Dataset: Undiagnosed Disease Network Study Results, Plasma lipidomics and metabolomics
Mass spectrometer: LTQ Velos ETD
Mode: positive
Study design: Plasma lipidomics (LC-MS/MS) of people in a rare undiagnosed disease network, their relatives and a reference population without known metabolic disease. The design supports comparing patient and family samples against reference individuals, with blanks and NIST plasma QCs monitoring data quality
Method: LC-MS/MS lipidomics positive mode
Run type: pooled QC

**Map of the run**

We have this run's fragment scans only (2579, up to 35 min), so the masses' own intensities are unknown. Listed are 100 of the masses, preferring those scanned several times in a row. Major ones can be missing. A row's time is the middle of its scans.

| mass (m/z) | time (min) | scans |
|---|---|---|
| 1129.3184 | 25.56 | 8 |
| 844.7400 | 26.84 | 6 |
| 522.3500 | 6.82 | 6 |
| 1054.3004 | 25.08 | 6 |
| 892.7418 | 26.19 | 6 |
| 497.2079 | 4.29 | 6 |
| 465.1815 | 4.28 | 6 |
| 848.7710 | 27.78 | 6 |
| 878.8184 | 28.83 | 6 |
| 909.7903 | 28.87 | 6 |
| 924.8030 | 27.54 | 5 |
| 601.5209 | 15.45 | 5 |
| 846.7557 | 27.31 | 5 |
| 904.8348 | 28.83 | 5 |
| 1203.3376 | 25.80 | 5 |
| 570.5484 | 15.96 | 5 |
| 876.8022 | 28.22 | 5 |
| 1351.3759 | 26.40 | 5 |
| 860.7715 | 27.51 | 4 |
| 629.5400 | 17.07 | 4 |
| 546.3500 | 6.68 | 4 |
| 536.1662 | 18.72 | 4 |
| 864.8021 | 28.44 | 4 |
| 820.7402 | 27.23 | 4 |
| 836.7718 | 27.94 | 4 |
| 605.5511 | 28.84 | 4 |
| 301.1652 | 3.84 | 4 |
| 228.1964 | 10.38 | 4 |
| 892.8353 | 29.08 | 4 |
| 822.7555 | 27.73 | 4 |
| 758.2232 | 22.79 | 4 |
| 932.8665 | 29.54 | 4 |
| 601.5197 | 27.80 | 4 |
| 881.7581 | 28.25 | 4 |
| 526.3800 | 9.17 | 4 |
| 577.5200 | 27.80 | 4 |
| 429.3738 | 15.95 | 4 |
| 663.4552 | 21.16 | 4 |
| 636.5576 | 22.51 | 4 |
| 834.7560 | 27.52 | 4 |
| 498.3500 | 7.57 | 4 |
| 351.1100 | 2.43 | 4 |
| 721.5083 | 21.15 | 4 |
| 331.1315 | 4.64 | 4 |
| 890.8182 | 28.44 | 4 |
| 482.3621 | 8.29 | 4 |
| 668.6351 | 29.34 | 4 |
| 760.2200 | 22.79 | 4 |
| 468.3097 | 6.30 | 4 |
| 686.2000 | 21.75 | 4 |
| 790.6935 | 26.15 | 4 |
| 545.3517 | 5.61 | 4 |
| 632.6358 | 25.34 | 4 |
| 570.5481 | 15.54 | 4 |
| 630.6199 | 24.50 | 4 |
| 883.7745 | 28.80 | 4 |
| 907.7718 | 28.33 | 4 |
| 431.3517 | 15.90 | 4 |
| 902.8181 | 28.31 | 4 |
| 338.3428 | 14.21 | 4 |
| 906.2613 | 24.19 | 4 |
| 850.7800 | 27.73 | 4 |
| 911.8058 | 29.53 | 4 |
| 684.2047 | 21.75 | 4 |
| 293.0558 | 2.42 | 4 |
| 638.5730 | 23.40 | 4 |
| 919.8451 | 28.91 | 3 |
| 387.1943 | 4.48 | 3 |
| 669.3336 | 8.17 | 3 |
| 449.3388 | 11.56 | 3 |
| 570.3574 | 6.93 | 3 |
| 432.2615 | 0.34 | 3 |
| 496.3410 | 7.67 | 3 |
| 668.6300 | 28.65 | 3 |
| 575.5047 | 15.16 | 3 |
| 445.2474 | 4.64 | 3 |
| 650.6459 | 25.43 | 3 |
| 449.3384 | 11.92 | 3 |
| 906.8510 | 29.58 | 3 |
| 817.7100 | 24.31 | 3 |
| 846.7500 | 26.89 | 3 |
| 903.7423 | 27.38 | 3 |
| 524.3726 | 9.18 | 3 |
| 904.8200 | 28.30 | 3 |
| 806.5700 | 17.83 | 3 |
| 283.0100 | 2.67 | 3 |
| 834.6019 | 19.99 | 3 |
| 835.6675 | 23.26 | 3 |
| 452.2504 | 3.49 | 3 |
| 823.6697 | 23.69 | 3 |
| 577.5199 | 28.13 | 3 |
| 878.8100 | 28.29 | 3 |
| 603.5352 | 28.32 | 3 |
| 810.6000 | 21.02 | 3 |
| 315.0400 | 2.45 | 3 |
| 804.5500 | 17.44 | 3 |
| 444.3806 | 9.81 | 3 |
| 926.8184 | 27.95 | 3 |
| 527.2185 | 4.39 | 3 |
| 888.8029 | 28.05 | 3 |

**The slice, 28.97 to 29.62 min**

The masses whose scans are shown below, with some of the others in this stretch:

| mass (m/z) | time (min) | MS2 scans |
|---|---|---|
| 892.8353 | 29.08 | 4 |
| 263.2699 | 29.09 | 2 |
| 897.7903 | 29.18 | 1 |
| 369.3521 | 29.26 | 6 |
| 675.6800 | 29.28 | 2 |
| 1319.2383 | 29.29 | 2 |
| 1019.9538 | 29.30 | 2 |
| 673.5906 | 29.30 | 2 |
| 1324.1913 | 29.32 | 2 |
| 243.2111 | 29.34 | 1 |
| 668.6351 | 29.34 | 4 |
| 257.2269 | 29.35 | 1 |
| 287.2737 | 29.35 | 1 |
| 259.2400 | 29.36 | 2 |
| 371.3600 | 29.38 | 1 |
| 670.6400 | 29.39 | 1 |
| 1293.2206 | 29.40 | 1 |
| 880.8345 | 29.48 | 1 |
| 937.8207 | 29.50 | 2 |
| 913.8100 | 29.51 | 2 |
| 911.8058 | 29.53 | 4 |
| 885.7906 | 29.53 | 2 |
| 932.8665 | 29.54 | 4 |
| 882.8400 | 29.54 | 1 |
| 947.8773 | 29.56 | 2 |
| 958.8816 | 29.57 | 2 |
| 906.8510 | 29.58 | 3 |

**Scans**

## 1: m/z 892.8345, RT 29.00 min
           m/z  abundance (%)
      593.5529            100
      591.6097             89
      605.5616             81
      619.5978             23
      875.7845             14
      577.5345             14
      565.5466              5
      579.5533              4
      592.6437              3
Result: Ion formula probably C56H110NO6+.
Annotated peaks: 591.6097: C40H79O2+; 593.5529: C38H73O4+

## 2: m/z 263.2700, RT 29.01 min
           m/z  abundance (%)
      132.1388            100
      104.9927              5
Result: Ion formula probably C14H35N2O2+. Confidence 0.74.
Annotated peaks: 132.1388: C7H18NO+

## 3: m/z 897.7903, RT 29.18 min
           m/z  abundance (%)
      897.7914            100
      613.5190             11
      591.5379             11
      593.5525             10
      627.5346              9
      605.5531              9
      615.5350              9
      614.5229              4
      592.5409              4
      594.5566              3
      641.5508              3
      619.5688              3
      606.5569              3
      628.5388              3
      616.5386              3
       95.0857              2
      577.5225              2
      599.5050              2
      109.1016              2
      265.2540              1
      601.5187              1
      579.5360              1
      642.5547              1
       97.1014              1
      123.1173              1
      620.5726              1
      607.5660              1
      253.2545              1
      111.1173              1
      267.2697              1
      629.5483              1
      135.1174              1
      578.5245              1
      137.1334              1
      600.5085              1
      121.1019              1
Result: Ion C56H106NaO6+, likely [M+Na]+ of C56H106O6; structure open. Confidence 0.82.
Annotated peaks: 95.0857: C7H11+; 97.1014: C7H13+; 109.1016: C8H13+; 111.1173: C8H15+; 121.1019: C9H13+; 123.1173: C9H15+; 135.1174: C10H15+; 137.1334: C10H17+; 265.2540: C18H33O+; 267.2697: C18H35O+; 577.5225: C37H69O4+; 591.5379: C38H71O4+; 593.5525: C38H73O4+; 599.5050: C37H68NaO4+; 605.5531: C39H73O4+; 613.5190: C38H70NaO4+; 619.5688: C40H75O4+; 627.5346: C39H72NaO4+; 629.5483: C39H74NaO4+; 641.5508: C40H74NaO4+; 897.7914: C56H106NaO6+ precursor

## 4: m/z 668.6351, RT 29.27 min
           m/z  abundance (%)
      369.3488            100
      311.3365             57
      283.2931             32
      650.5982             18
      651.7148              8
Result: Ion formula C45H82NO2+; adduct and structure open.

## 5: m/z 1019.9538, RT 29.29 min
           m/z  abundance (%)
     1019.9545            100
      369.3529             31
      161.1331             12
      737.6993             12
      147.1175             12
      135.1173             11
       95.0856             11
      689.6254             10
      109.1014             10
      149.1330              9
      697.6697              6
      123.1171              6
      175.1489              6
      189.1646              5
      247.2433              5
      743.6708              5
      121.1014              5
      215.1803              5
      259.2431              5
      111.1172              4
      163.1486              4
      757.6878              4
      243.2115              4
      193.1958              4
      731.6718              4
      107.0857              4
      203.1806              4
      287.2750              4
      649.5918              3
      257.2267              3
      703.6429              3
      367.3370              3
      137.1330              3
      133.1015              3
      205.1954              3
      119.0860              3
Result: Ion C72H123O2+, likely [M+H]+ of C72H122O2; structure open. This scan alone may not settle the call. Confidence 0.71.
Annotated peaks: 95.0856: C7H11+; 107.0857: C8H11+; 109.1014: C8H13+; 111.1172: C8H15+; 119.0860: C9H11+; 121.1014: C9H13+; 123.1171: C9H15+; 133.1015: C10H13+; 135.1173: C10H15+; 137.1330: C10H17+; 147.1175: C11H15+; 149.1330: C11H17+; 161.1331: C12H17+; 163.1486: C12H19+; 175.1489: C13H19+; 189.1646: C14H21+; 193.1958: C14H25+; 203.1806: C15H23+; 205.1954: C15H25+; 215.1803: C16H23+; 243.2115: C18H27+; 247.2433: C18H31+; 257.2267: C19H29+; 259.2431: C19H31+; 287.2750: C21H35+; 367.3370: C27H43+; 369.3529: C27H45+; 649.5918: C45H77O2+; 689.6254: C48H81O2+; 697.6697: C51H85+; 703.6429: C49H83O2+; 731.6718: C51H87O2+; 737.6993: C54H89+; 743.6708: C52H87O2+; 757.6878: C53H89O2+; 1019.9545: C72H123O2+ precursor
Possible structures for C72H122O2 [M+H]+ (probability): CC(C)CCCC(C)C1CCC2C3CC=C4CC(CCCCCCCCC=CCCCCCCCC(=O)OC5CCC6(C)C(=CCC7C6CCC6(C)C(C(C)CCCC(C)C)CCC76)C5)CCC4(C)C3CCC12C: 0.25; not listed: 0.75

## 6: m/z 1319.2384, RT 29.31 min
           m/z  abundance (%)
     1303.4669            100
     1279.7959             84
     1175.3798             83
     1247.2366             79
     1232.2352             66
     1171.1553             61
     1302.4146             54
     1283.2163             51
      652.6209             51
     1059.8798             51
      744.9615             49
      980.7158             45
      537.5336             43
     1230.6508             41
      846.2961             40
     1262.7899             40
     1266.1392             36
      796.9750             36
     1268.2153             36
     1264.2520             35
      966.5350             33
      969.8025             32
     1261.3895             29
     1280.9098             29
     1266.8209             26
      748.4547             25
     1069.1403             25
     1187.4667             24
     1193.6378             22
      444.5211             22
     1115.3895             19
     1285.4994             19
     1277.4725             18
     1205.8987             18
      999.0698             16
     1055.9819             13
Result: Ion formula C90H160NO4+; adduct and structure open. This ion alone may not settle the call. Some main peaks are unassigned, so the spectrum may be mixed.

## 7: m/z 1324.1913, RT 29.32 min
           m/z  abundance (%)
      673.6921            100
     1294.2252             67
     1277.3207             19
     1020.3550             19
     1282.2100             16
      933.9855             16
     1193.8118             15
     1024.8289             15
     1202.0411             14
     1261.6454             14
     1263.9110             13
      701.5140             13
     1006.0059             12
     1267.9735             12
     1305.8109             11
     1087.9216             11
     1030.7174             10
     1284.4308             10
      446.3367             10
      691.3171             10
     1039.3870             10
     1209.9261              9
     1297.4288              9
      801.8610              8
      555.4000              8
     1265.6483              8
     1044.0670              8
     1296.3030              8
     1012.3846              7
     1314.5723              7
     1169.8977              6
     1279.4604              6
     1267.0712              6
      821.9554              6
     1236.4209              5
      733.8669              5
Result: Ion formula probably C90H156NaO4+. This ion alone may not settle the call.

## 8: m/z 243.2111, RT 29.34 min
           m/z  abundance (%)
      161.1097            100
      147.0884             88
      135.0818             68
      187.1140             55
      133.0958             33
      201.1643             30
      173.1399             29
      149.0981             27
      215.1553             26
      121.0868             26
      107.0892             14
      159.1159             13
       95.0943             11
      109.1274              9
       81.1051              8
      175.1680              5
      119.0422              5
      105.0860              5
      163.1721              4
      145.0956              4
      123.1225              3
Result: Ion formula C18H27+; adduct and structure open. This scan alone may not settle the call. Some main peaks are unassigned, so the spectrum may be mixed.

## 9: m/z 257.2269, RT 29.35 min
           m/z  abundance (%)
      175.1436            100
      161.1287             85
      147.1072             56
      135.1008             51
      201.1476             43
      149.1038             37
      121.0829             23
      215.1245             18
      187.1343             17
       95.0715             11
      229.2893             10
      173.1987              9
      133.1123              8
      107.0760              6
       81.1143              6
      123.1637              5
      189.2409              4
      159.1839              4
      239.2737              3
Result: Ion formula C19H29+; adduct and structure open. This scan alone may not settle the call. Some main peaks are unassigned, so the spectrum may be mixed.

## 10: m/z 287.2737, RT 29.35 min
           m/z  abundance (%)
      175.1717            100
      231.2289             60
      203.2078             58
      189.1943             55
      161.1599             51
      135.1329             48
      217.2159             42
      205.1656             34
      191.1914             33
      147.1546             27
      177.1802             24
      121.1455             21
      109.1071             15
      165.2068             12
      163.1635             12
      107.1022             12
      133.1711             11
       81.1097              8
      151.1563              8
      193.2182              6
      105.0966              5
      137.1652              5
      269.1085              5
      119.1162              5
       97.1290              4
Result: Ion formula C21H35+; adduct and structure open. This scan alone may not settle the call. Some main peaks are unassigned, so the spectrum may be mixed.

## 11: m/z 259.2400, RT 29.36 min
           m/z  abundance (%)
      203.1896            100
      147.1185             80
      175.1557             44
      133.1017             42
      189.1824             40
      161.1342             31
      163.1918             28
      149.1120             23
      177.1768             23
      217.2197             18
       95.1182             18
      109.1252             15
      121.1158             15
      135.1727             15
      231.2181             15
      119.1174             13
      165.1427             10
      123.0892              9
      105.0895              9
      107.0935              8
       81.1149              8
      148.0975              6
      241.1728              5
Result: No confident match or formula.

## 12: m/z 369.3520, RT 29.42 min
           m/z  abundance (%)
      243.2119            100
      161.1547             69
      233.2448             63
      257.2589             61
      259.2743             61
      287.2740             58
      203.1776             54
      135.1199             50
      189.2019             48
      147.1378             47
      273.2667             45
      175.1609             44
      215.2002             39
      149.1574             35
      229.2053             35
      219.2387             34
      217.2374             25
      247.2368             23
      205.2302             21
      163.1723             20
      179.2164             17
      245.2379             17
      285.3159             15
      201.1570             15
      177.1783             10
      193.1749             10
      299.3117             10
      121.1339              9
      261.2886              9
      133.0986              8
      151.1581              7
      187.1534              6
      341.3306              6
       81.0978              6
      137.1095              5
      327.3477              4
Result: Ion formula probably C27H45+. Some main peaks are unassigned, so the spectrum may be mixed.

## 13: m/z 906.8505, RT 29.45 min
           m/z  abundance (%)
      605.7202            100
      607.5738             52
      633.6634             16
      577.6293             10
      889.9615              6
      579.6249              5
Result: Ion formula probably C57H112NO6+. This scan alone may not settle the call.

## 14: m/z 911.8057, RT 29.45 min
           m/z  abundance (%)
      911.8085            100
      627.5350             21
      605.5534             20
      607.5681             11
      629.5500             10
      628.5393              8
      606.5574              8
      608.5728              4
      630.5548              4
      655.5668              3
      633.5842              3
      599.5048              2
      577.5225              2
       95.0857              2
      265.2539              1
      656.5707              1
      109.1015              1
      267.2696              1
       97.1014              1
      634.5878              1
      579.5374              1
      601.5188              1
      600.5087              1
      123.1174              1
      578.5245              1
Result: Ion C57H108NaO6+, likely [M+Na]+ of C57H108O6; structure open. Confidence 0.87. Class: Glycerolipids.
Annotated peaks: 95.0857: C7H11+; 97.1014: C7H13+; 109.1015: C8H13+; 265.2539: C18H33O+; 267.2696: C18H35O+; 577.5225: C37H69O4+; 579.5374: C37H71O4+; 599.5048: C37H68NaO4+; 605.5534: C39H73O4+; 627.5350: C39H72NaO4+; 633.5842: C41H77O4+; 655.5668: C41H76NaO4+; 911.8085: C57H108NaO6+ precursor

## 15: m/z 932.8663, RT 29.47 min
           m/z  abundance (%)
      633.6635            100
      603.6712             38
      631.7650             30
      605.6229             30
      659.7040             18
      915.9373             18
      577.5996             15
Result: Ion formula probably C59H114NO6+.

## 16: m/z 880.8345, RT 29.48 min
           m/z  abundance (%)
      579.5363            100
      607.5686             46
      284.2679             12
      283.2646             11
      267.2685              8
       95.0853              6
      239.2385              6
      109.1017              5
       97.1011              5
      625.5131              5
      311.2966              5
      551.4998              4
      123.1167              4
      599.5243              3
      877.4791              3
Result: Lipid: TG 52:0 (C55H106O6, [M+NH4]+).
Annotated peaks: 95.0853: C7H11+; 97.1011: C7H13+; 109.1017: C8H13+; 239.2385: C16H31O+; 267.2685: C18H35O+; 283.2646: C18H35O2+; 311.2966: C20H39O2+; 579.5363: C37H71O4+; 607.5686: C39H75O4+

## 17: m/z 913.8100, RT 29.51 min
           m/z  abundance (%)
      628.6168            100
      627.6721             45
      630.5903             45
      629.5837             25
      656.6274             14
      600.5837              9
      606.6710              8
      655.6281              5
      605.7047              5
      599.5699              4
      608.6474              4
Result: Ion formula probably C57H108NaO6+.

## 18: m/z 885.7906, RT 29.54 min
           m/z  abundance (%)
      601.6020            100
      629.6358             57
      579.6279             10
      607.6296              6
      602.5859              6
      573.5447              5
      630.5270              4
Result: Elutes with scan 16, and together they fit one molecule, C55H106O6, as [M+NH4]+ there and [M+Na]+ here. The ion is then C55H106NaO6+.

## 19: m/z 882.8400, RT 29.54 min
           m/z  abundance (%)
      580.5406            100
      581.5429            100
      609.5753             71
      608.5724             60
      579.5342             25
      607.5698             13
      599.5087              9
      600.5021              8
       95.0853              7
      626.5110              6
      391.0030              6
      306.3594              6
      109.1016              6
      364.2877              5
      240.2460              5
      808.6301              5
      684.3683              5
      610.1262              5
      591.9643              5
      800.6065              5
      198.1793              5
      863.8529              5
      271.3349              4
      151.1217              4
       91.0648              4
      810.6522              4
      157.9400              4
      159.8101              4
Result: Ion formula C55H110NO6+; adduct and structure open. The selected precursor is its M+2 isotope peak.

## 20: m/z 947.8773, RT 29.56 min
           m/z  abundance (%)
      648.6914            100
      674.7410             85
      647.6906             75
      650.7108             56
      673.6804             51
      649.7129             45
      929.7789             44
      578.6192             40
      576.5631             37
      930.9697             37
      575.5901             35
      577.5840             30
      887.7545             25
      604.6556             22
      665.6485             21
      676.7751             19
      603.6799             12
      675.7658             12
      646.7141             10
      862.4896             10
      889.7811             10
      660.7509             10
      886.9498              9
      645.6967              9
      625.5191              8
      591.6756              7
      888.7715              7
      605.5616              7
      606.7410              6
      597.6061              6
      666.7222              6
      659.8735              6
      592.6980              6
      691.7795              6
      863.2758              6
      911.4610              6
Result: Ion formula C59H115N2O6+; adduct and structure open. This ion alone may not settle the call. Confidence 0.98.
Annotated peaks: 575.5901: C38H75N2O+; 603.6799: C43H87+; 605.5616: C38H73N2O3+; 625.5191: C36H69N2O6+; 665.6485: C43H85O4+; 691.7795: C47H99N2+

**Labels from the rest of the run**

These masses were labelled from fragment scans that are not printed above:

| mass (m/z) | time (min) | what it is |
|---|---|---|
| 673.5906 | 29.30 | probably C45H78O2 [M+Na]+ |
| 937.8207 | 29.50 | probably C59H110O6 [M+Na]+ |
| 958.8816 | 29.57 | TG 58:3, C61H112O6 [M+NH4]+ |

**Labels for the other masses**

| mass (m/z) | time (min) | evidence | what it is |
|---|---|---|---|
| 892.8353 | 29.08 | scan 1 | tentatively C56H110NO6+ |
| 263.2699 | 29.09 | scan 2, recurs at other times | tentatively C14H35N2O2+ (perhaps background, or a peak's tail) |
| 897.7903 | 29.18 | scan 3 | probably C56H106O6 [M+Na]+ |
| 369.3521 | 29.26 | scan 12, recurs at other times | tentatively C27H45+ (the spectrum may be mixed) (perhaps background, or a peak's tail) |
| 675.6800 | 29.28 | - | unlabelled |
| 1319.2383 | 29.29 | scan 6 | probably C90H160NO4+ (the spectrum may be mixed) |
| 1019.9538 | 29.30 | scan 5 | probably C72H122O2 [M+H]+ |
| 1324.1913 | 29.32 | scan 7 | tentatively C90H156NaO4+ |
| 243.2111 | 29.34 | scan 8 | probably C18H27+ (the spectrum may be mixed) |
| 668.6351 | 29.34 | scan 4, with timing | probably [M+NH4]+ of the molecule that gives 673.5906 (C45H78O2) |
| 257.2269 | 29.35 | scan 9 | probably C19H29+ (the spectrum may be mixed) |
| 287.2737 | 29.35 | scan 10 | probably C21H35+ (the spectrum may be mixed) |
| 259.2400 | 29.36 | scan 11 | unlabelled |
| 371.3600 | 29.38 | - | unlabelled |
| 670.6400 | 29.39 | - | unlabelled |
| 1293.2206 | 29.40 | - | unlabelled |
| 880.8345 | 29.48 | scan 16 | TG 52:0, C55H106O6 [M+NH4]+ |
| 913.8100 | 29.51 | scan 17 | perhaps an isotope peak of C57H108NaO6+ |
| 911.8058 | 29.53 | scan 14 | probably C57H108O6 [M+Na]+ |
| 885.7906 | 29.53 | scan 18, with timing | probably [M+Na]+ of the molecule that gives 880.8345 (TG 52:0) |
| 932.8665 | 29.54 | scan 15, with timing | probably [M+NH4]+ of the molecule that gives 937.8207 (C59H110O6) |
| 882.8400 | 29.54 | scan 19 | perhaps an isotope peak of C55H110NO6+ |
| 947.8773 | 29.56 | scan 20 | probably C59H115N2O6+ |
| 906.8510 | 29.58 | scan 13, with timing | probably [M+NH4]+ of the molecule that gives 911.8058 (C57H108O6) |

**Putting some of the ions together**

- At 29.30 min, 2 masses probably come from one molecule, C45H78O2: 673.5906 [M+Na]+ and 668.6351 [M+NH4]+.
- At 29.48 min, 2 masses probably come from one molecule, TG 52:0 (C55H106O6): 880.8345 [M+NH4]+ and 885.7906 [M+Na]+.
- At 29.50 min, 2 masses probably come from one molecule, C59H110O6: 937.8207 [M+Na]+ and 932.8665 [M+NH4]+.
- At 29.53 min, 2 masses probably come from one molecule, C57H108O6: 911.8058 [M+Na]+ and 906.8510 [M+NH4]+.